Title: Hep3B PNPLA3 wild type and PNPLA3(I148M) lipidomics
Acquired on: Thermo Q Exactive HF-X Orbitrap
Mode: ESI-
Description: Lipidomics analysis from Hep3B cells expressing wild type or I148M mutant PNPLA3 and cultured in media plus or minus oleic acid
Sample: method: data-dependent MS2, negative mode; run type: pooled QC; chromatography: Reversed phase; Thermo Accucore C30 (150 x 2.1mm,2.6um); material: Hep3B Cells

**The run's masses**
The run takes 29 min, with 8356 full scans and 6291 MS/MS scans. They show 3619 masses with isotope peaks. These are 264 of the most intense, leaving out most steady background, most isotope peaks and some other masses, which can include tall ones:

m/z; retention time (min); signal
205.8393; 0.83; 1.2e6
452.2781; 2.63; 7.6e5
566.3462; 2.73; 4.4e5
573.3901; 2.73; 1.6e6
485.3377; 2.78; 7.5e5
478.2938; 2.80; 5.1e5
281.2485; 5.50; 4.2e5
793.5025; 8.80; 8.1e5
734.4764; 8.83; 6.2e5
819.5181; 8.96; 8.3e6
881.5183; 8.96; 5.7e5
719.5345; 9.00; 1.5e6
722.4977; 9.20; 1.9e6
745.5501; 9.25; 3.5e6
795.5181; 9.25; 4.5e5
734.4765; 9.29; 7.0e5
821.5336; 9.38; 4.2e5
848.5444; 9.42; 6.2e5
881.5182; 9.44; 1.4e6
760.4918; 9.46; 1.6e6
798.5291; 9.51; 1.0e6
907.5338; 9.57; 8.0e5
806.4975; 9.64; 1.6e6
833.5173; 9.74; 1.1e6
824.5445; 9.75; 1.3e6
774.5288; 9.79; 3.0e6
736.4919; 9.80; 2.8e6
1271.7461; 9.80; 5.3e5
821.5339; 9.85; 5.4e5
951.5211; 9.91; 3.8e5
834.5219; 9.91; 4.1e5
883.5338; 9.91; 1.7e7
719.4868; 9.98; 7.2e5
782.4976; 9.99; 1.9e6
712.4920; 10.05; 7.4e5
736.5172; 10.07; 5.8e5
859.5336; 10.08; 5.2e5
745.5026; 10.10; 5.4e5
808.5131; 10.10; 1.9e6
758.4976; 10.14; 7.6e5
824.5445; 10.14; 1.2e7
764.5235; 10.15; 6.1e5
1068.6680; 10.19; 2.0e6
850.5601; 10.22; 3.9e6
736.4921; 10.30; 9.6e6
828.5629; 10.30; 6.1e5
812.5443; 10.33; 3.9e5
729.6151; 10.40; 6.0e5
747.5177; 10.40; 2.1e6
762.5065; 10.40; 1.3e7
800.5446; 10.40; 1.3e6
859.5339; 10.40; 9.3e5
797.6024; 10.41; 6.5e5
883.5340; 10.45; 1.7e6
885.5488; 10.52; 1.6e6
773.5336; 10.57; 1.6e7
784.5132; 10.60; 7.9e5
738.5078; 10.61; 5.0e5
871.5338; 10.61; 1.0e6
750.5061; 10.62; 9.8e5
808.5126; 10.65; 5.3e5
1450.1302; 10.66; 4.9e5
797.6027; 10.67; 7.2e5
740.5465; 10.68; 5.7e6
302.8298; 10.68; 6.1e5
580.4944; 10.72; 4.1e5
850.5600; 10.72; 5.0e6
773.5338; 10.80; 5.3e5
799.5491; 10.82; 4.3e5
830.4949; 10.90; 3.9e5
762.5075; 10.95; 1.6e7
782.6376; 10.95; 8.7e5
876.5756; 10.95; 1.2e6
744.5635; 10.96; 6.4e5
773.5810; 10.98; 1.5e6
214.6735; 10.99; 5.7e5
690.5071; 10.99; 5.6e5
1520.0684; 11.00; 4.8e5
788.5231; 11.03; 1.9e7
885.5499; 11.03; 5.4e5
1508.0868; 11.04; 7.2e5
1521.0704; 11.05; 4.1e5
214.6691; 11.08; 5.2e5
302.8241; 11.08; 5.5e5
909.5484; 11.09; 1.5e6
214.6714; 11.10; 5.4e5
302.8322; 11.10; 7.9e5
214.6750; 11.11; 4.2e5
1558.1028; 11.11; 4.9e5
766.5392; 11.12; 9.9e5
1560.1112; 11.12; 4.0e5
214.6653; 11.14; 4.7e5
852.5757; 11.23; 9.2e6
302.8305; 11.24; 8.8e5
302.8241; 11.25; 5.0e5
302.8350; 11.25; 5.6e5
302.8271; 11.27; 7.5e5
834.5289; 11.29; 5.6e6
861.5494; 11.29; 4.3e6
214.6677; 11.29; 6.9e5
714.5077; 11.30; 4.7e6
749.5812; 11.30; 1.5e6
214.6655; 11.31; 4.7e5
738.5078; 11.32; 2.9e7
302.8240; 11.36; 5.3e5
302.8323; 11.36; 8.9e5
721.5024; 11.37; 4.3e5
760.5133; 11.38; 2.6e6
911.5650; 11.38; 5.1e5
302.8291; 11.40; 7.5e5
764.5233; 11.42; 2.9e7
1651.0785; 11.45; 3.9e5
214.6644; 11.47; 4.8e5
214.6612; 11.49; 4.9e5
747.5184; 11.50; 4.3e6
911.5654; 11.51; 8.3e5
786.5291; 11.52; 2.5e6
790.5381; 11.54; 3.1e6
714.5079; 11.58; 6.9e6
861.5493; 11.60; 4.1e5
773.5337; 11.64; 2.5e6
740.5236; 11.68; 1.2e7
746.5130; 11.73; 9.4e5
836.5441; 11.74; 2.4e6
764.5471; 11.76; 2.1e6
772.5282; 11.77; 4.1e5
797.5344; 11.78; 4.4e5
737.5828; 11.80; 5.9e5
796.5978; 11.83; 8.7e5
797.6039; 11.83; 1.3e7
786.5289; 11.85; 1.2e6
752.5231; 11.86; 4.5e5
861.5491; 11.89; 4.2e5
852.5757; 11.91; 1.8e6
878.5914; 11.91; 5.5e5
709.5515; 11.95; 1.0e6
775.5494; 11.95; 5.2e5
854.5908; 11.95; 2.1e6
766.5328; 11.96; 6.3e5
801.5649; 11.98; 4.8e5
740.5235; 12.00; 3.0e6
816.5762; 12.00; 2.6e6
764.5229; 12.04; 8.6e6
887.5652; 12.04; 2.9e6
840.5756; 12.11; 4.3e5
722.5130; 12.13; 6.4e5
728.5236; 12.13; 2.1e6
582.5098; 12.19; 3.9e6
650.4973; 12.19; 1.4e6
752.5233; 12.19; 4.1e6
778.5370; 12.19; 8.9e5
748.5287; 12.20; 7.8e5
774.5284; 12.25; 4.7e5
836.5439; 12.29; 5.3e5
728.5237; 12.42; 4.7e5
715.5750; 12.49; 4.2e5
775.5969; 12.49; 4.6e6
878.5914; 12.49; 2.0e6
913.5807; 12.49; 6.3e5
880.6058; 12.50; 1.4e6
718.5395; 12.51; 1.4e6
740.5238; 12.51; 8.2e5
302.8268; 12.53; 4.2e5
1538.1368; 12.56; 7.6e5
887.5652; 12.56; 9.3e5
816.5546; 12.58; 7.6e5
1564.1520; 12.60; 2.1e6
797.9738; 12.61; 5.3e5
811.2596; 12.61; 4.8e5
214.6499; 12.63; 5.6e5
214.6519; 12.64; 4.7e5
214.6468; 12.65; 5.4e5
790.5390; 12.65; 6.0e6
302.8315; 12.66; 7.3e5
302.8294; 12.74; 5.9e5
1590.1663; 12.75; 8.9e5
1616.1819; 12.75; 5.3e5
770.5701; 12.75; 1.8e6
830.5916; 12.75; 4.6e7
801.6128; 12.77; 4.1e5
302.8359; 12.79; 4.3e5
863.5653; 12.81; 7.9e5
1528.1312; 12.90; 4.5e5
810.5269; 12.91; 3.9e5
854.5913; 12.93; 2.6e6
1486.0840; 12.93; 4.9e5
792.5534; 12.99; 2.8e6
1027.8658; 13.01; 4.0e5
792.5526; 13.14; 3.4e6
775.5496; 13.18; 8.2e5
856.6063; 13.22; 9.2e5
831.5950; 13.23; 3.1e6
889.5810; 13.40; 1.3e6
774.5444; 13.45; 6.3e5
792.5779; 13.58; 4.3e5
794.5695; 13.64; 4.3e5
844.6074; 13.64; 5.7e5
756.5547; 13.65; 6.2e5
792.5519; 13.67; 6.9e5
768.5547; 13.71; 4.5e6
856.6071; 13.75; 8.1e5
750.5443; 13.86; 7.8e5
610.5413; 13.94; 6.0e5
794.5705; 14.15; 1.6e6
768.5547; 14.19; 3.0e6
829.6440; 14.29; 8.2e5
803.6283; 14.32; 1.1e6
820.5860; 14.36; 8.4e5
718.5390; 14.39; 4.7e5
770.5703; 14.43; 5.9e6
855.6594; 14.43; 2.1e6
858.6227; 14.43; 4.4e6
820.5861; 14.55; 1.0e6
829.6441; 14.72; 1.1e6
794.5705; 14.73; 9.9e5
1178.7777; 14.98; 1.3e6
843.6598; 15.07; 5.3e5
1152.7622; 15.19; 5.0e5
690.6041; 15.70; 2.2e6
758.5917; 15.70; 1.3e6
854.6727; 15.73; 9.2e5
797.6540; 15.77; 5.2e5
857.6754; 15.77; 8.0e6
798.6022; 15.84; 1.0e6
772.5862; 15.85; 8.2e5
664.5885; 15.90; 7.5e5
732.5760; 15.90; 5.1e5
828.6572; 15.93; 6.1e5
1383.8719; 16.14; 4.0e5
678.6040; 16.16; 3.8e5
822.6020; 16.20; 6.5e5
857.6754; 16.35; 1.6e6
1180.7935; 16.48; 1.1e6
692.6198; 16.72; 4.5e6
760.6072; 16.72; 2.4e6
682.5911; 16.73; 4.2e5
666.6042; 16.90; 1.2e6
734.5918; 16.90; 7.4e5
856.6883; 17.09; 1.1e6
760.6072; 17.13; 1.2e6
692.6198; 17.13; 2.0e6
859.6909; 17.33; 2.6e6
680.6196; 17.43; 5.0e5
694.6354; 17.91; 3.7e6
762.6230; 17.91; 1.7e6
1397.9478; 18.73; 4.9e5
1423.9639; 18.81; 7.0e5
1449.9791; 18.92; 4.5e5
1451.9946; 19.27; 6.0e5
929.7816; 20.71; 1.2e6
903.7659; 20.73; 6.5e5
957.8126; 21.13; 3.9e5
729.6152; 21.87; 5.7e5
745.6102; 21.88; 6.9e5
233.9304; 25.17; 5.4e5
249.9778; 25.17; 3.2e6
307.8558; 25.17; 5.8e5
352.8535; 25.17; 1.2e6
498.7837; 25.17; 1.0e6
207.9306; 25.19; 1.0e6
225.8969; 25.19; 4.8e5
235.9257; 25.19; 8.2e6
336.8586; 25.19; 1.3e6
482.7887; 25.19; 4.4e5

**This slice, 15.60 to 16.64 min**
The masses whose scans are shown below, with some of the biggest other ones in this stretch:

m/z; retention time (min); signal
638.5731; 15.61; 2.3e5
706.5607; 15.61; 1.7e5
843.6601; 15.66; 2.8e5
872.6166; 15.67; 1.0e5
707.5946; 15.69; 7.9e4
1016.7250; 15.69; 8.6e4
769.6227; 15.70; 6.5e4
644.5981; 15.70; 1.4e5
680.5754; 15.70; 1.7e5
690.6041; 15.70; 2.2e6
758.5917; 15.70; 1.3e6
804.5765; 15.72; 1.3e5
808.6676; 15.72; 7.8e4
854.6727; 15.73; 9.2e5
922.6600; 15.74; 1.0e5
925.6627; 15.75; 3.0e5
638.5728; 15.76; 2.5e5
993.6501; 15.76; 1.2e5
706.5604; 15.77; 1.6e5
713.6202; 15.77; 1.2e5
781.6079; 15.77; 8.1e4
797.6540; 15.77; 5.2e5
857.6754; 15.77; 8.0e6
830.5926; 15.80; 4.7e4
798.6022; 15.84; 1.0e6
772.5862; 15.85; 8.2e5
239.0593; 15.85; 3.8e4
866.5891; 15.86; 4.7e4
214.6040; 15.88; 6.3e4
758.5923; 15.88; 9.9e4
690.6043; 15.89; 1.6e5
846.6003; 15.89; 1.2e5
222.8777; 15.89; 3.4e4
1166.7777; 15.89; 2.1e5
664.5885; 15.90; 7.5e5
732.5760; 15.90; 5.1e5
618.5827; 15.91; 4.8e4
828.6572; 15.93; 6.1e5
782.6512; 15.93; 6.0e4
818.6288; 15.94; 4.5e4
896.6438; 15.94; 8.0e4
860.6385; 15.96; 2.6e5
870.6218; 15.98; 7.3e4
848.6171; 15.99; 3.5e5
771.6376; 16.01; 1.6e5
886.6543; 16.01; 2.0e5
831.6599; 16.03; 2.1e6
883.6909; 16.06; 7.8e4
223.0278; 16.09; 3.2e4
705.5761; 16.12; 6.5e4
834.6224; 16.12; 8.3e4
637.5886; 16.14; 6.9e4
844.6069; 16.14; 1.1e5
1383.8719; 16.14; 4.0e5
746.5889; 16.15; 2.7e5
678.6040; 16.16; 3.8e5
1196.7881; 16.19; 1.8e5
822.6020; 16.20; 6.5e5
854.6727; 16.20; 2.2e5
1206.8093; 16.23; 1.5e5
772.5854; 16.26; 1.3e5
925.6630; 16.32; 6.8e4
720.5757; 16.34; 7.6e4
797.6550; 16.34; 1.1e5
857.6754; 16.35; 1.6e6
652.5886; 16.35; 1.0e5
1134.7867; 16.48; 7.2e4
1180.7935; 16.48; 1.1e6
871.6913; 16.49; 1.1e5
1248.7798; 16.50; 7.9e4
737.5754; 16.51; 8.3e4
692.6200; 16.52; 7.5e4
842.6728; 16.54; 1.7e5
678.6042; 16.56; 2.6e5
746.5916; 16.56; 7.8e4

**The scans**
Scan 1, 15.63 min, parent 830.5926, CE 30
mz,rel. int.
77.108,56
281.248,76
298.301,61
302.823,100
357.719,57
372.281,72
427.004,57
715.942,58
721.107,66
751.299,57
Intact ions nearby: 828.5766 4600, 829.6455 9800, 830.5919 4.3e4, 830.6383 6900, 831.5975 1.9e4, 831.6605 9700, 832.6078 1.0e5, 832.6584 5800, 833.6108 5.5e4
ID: Best ion formula, uncertain: C45H85NO10P-. A better scan would help confirm this. Some main peaks are unassigned, so the spectrum may be mixed.

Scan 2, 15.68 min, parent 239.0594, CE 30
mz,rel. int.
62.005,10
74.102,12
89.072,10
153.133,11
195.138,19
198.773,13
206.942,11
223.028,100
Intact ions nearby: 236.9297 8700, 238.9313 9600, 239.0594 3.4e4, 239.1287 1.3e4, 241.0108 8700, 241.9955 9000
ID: Formula candidates: C11H12ClN2O2- 0.51; C8H15O6S- 0.11. The first would be C11H13ClN2O2 as [M-H]-. Under C11H12ClN2O2-: assigned product ions: 223.028 C10H8ClN2O2-, 89.072 C3H9N2O-.

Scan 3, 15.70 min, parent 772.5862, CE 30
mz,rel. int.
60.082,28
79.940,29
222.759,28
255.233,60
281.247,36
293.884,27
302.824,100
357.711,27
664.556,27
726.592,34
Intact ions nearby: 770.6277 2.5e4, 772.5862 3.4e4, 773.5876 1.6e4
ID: Best ion formula, uncertain: C43H83NO8P-. Some main peaks are unassigned, so the spectrum may be mixed.

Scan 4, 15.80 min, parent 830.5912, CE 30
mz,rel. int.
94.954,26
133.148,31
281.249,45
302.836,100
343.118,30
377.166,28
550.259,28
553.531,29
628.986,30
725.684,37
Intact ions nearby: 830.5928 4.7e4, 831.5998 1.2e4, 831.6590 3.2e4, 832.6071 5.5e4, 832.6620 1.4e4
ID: Best ion formula, uncertain: C45H85NO10P-. Some main peaks are unassigned, so the spectrum may be mixed.

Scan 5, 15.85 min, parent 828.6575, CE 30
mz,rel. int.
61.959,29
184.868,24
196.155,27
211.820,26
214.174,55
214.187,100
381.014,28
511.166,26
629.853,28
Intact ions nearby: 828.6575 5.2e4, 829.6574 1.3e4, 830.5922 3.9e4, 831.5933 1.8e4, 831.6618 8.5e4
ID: Best ion formula, uncertain: C47H90NO10-. Another ion of the same compound would help confirm this. Some main peaks are unassigned, so the spectrum may be mixed.

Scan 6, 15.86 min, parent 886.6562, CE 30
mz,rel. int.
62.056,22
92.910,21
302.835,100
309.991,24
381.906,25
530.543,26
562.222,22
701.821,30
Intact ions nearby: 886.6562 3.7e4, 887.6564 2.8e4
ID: Best ion formula, uncertain: C49H93NO10P-. A better scan would help confirm this. Some main peaks are unassigned, so the spectrum may be mixed.

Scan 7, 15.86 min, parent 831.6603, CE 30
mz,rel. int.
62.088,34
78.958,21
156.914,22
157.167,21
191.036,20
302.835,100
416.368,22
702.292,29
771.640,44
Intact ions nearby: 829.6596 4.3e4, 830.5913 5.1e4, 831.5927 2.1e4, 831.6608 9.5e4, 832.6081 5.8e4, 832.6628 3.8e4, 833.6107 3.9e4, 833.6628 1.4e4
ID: Best ion formula, uncertain: C46H92N2O8P-. Some main peaks are unassigned, so the spectrum may be mixed.

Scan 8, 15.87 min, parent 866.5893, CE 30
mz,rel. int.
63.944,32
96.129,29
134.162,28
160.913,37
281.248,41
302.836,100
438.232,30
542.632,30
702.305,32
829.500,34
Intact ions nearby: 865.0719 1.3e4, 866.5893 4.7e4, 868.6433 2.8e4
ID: The ion is C46H86NNaO10P-. Another ion of the same compound would help confirm this. Some main peaks are unassigned, so the spectrum may be mixed.

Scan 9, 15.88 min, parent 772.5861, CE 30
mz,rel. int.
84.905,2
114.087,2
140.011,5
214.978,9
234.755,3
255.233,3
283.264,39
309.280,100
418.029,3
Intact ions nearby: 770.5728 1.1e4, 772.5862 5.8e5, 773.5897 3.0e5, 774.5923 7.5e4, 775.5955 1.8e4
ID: Lipid: PE 18:0_20:1 (C43H84NO8P, [M-H]-).
Peak formulas, by exact mass:
140.011: C2H7NO4P-
283.264: C18H35O2-
309.280: C20H37O2-

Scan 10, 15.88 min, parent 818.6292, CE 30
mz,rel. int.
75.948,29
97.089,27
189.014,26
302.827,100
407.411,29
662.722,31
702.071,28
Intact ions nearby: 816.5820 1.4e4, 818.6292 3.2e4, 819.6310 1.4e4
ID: Appears at about the same time as scan 5, and the two masses fit one molecule, C46H89NO8, as [M+HCOO]- there and [M+Cl]- here. That would make the ion C46H89ClNO8-.

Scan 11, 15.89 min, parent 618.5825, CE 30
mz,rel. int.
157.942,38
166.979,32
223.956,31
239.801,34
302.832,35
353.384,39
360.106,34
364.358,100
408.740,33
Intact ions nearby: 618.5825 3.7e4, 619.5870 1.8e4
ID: Best ion formula, uncertain: C40H76NO3-. Some main peaks are unassigned, so the spectrum may be mixed.

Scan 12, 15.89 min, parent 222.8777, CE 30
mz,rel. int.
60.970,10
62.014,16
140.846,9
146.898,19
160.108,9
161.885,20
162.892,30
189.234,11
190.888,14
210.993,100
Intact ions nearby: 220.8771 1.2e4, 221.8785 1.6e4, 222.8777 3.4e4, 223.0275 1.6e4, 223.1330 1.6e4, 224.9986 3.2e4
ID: Reads as inorganic or metal-containing ion. A better scan would help confirm this.

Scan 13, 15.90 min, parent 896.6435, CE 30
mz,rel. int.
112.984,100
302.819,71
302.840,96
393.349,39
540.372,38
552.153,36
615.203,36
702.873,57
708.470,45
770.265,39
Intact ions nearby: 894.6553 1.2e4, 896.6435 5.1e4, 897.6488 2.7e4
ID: Comes out with scan 5, and the two masses fit one molecule, C46H89NO8, as [M+HCOO]- there and [M+HCOO+HCOONa]- here. Without that clue: Best ion formula, uncertain: C48H89F3NO10-. Another ion of the same compound would help confirm this. Some main peaks are unassigned, so the spectrum may be mixed.

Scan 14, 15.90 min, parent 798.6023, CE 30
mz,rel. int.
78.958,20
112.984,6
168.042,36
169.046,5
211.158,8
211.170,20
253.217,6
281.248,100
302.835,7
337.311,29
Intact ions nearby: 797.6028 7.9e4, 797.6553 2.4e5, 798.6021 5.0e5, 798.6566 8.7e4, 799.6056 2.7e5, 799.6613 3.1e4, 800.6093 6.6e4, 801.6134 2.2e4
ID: Lipid: PE 18:1_22:1 (C45H86NO8P, [M-H]-). Chain lengths come from the fragments; sn-positions and double-bond positions are open.
Peak formulas, by exact mass:
168.042: C4H11NO4P-
211.170: C13H23O2-
253.217: C16H29O2-
281.248: C18H33O2-
337.311: C22H41O2-

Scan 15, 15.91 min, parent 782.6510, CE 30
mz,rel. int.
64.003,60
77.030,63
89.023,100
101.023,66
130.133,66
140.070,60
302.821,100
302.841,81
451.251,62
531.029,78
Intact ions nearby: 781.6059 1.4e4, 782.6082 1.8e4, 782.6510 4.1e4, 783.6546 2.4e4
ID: Elutes with scan 5, and together they fit one molecule, C46H89NO8, as [M+HCOO]- there and [M-H]- here. That would make the ion C46H88NO8-.

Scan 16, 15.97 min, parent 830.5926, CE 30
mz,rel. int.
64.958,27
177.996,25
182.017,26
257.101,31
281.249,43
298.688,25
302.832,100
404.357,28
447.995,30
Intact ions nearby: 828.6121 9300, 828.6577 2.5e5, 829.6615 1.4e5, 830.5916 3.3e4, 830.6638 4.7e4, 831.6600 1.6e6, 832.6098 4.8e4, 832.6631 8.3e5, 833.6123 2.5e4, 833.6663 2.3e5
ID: Best ion formula, uncertain: C45H85NO10P-. A better scan would help confirm this. The spectrum may be mixed.

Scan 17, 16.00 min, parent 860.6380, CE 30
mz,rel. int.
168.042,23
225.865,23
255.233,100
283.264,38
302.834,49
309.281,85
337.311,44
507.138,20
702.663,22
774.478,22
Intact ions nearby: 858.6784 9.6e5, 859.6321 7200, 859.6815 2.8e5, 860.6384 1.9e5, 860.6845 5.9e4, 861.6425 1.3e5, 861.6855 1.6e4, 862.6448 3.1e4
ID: Likely formula C46H90NO8P ([M+HCOO]-, ion C47H91NO10P-).

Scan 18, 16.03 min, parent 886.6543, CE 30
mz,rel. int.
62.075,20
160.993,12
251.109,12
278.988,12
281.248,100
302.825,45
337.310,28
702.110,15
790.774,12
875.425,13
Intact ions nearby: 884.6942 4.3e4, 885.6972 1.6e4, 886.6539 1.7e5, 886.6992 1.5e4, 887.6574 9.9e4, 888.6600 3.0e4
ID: Probably PC 40:2, C48H92NO8P, as [M+HCOO]-.

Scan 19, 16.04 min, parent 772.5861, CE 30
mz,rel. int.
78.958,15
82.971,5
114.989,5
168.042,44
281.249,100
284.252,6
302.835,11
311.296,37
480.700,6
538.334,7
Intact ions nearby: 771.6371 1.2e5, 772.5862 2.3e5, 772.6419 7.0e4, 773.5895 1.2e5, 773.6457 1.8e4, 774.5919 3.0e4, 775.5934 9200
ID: Likely formula C43H84NO8P ([M-H]-, ion C43H83NO8P-). Likely class: Glycerophospholipids.
Peak formulas, by exact mass:
168.042: C4H11NO4P-
281.249: C18H33O2-
311.296: C20H39O2-

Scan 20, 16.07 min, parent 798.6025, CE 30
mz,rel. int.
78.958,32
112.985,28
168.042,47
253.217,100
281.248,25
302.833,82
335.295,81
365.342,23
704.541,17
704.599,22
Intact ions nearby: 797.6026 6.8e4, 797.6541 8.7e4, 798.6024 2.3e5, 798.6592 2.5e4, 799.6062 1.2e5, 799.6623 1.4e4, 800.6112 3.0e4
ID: Likely formula C45H86NO8P ([M-H]-, ion C45H85NO8P-). Likely class: Glycerophospholipids. A better scan would help confirm this.
Peak formulas, by exact mass:
168.042: C4H11NO4P-
253.217: C16H29O2-
281.248: C18H33O2-
335.295: C22H39O2-
365.342: C24H45O2-

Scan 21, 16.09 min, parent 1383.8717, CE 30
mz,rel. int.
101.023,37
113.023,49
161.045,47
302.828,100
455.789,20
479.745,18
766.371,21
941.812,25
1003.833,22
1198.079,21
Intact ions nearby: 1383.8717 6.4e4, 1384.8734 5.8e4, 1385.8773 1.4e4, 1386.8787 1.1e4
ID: Best ion formula, uncertain: C69H127N2O25-. This spectrum alone may not be enough to confirm it. Some main peaks are unassigned, so the spectrum may be mixed.

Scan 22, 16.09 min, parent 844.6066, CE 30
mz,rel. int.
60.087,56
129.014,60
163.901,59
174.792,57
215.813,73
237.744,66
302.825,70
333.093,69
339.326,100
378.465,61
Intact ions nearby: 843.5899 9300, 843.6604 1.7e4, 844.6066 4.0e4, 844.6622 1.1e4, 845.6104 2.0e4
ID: Best ion formula, uncertain: C46H87NO10P-. Some main peaks are unassigned, so the spectrum may be mixed.

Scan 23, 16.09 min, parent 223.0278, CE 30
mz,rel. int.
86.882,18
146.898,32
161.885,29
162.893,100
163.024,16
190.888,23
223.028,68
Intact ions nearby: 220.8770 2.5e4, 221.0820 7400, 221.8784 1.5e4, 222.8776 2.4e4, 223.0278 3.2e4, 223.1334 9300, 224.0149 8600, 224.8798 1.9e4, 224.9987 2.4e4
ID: Reads as inorganic or metal-containing ion. The spectrum may be mixed.

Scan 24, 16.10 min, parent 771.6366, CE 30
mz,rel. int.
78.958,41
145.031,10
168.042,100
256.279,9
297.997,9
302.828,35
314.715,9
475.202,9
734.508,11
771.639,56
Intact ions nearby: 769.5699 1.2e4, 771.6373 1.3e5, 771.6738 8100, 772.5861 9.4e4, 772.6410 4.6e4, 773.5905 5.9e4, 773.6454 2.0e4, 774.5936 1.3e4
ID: Best ion formula, uncertain: C44H88N2O6P-. A better scan would help confirm this.
Peak formulas, by exact mass:
78.958: O3P-
168.042: C4H11NO4P-
771.639: precursor

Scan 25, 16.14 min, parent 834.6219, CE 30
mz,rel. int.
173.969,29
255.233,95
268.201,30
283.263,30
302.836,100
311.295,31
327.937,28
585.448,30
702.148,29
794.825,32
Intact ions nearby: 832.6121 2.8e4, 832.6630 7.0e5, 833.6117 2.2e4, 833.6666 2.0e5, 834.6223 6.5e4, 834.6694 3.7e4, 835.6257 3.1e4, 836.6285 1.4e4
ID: The ion is C45H89NO10P-. Some main peaks are unassigned, so the spectrum may be mixed.

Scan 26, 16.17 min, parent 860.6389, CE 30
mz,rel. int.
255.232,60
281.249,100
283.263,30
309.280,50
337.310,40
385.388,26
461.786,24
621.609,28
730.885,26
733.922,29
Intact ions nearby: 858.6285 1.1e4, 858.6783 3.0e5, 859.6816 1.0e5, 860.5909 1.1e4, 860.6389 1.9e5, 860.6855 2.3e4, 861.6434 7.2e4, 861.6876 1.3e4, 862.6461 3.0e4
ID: Probably PC 38:1, C46H90NO8P, as [M+HCOO]-.
Peak formulas, by exact mass:
255.232: C16H31O2-
281.249: C18H33O2-
283.263: C18H35O2-
309.280: C20H37O2-
337.310: C22H41O2-

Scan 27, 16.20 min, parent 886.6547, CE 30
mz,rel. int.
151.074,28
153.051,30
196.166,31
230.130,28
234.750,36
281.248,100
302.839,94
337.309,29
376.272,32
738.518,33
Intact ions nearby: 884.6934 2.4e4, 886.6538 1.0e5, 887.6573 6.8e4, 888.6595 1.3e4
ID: Probably PC 40:2, C48H92NO8P, as [M+HCOO]-.

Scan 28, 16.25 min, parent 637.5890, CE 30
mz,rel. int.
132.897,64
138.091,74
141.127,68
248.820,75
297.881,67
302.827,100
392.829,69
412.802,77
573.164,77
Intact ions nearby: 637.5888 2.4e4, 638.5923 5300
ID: Reads as inorganic or metal-containing ion.

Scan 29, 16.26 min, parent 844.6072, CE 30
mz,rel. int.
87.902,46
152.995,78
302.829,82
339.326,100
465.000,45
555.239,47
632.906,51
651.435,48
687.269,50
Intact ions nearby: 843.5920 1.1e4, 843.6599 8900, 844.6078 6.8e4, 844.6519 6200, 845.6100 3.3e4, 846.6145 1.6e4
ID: Best ion formula, uncertain: C46H87NO10P-. Some main peaks are unassigned, so the spectrum may be mixed.

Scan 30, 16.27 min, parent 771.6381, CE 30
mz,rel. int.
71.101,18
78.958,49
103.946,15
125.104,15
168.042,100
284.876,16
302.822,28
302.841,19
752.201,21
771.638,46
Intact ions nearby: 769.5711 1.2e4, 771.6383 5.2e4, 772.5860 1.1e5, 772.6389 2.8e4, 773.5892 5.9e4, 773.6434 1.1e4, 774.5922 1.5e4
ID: Likely formula C44H89N2O6P ([M-H]-, ion C44H88N2O6P-).

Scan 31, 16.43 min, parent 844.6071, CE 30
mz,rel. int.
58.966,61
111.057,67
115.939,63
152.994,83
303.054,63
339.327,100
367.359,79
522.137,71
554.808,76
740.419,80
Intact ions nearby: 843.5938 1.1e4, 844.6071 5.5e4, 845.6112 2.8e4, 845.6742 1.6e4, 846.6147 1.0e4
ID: The ion is C46H87NO10P-. Some main peaks are unassigned, so the spectrum may be mixed.

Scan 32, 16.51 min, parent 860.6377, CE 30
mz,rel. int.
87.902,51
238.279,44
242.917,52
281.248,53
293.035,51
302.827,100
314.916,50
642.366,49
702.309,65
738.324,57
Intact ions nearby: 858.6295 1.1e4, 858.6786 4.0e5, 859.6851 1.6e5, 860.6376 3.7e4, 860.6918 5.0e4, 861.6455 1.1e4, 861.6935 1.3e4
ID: Best ion formula, uncertain: C47H91NO10P-. Some main peaks are unassigned, so the spectrum may be mixed. The spectrum may be mixed.

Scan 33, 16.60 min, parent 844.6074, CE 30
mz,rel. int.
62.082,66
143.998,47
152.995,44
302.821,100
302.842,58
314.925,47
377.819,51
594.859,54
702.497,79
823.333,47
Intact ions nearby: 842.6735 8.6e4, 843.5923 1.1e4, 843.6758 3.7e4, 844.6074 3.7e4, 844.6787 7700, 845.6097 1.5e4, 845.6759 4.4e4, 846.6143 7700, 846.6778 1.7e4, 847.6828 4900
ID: Best ion formula, uncertain: C46H87NO10P-. Some main peaks are unassigned, so the spectrum may be mixed.

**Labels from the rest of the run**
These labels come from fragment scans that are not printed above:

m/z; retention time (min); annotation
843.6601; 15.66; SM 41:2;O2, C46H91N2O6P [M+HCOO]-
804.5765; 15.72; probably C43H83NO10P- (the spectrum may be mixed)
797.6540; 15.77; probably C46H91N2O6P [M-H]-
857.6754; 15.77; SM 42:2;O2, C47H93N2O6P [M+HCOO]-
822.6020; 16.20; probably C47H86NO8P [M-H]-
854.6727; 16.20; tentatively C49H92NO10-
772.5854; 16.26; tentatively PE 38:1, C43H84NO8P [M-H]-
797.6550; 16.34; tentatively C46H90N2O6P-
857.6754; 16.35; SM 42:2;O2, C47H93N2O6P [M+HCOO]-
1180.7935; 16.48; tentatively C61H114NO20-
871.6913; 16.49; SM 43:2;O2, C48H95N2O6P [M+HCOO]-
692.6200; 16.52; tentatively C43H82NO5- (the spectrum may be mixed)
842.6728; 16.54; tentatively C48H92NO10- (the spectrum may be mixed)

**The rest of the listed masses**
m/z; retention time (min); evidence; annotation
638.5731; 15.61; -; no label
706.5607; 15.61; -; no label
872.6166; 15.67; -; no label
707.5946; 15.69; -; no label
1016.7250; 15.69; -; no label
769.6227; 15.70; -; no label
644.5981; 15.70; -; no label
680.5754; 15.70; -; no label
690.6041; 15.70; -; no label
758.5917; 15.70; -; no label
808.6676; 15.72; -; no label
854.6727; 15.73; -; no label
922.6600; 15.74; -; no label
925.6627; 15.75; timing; probably [M+HCOO+HCOONa]- of the molecule that gives 857.6754 (SM 42:2;O2)
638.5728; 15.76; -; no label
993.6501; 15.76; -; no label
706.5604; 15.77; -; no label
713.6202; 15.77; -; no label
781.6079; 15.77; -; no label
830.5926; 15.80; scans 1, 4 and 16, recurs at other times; tentatively C45H85NO10P- (the spectrum may be mixed) (perhaps background, or a peak's tail)
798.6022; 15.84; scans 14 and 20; PE 18:1_22:1, C45H86NO8P [M-H]-
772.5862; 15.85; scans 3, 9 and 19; PE 18:0_20:1, C43H84NO8P [M-H]-
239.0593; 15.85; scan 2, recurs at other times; no label (perhaps background, or a peak's tail)
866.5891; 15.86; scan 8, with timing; probably [M-H+HCOONa]- of the molecule that gives 798.6022 (PE 18:1_22:1)
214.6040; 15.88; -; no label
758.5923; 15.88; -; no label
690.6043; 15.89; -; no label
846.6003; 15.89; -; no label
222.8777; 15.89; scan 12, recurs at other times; probably an inorganic or metal-containing ion (perhaps background, or a peak's tail)
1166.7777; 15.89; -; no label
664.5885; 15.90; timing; probably [M+HCOO]- of the molecule that gives 618.5827 (tentatively C40H77NO3)
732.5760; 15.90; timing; probably [M+CF3COO]- of the molecule that gives 618.5827 (tentatively C40H77NO3)
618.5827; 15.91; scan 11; tentatively C40H76NO3- (the spectrum may be mixed), which with 664.5885 and 732.5760 fits [M-H]- of C40H77NO3
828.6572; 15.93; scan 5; tentatively C47H90NO10- (the spectrum may be mixed), which with 782.6512 and 818.6288 fits [M+HCOO]- of C46H89NO8
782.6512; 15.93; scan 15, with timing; probably [M-H]- of the molecule that gives 828.6572 (tentatively C46H89NO8)
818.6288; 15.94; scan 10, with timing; probably [M+Cl]- of the molecule that gives 828.6572 (tentatively C46H89NO8)
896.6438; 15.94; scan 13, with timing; tentatively C48H89F3NO10- (the spectrum may be mixed), though it may just be [M+HCOO+HCOONa]- of the molecule that gives 828.6572 (tentatively C46H89NO8)
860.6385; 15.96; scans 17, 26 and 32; likely PC 38:1, C46H90NO8P [M+HCOO]-
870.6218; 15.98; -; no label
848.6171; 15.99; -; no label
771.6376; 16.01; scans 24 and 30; probably C44H89N2O6P [M-H]-
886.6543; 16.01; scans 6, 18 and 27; likely PC 40:2, C48H92NO8P [M+HCOO]-
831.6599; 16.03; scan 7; tentatively C46H92N2O8P- (the spectrum may be mixed)
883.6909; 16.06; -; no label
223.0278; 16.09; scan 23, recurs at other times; probably an inorganic or metal-containing ion (perhaps background, or a peak's tail)
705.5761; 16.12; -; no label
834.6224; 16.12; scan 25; probably C45H89NO10P- (the spectrum may be mixed)
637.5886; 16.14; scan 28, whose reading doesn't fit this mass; no label
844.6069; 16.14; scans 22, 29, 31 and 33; tentatively C46H87NO10P- (the spectrum may be mixed)
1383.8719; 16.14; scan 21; tentatively C69H127N2O25- (the spectrum may be mixed)
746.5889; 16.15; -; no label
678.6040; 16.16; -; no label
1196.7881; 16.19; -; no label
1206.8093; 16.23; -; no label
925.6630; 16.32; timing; probably [M+HCOO+HCOONa]- of the molecule that gives 857.6754 (SM 42:2;O2)
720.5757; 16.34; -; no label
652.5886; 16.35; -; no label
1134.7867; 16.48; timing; probably [M-H]- of the molecule that gives 1180.7935 (tentatively C60H113NO18)
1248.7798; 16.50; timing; probably [M+HCOO+HCOONa]- of the molecule that gives 1180.7935 (tentatively C60H113NO18)
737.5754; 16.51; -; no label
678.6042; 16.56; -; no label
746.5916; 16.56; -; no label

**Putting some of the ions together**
- At 15.77 min, 2 masses probably come from one molecule, SM 42:2;O2 (C47H93N2O6P): 857.6754 [M+HCOO]- and 925.6627 [M+HCOO+HCOONa]-.
- At 15.84 min, 2 masses probably come from one molecule, PE 18:1_22:1 (C45H86NO8P): 798.6022 [M-H]- and 866.5891 [M-H+HCOONa]-.
- At 15.91 min, 3 masses probably come from one molecule, C40H77NO3: 618.5827 [M-H]-, 664.5885 [M+HCOO]- and 732.5760 [M+CF3COO]-.
- At 15.93 min, 3 masses probably come from one molecule, C46H89NO8: 828.6572 [M+HCOO]-, 782.6512 [M-H]- and 818.6288 [M+Cl]-.
- At 16.35 min, 2 masses probably come from one molecule, SM 42:2;O2 (C47H93N2O6P): 857.6754 [M+HCOO]- and 925.6630 [M+HCOO+HCOONa]-.
- At 16.48 min, 3 masses probably come from one molecule, C60H113NO18: 1180.7935 [M+HCOO]-, 1134.7867 [M-H]- and 1248.7798 [M+HCOO+HCOONa]-.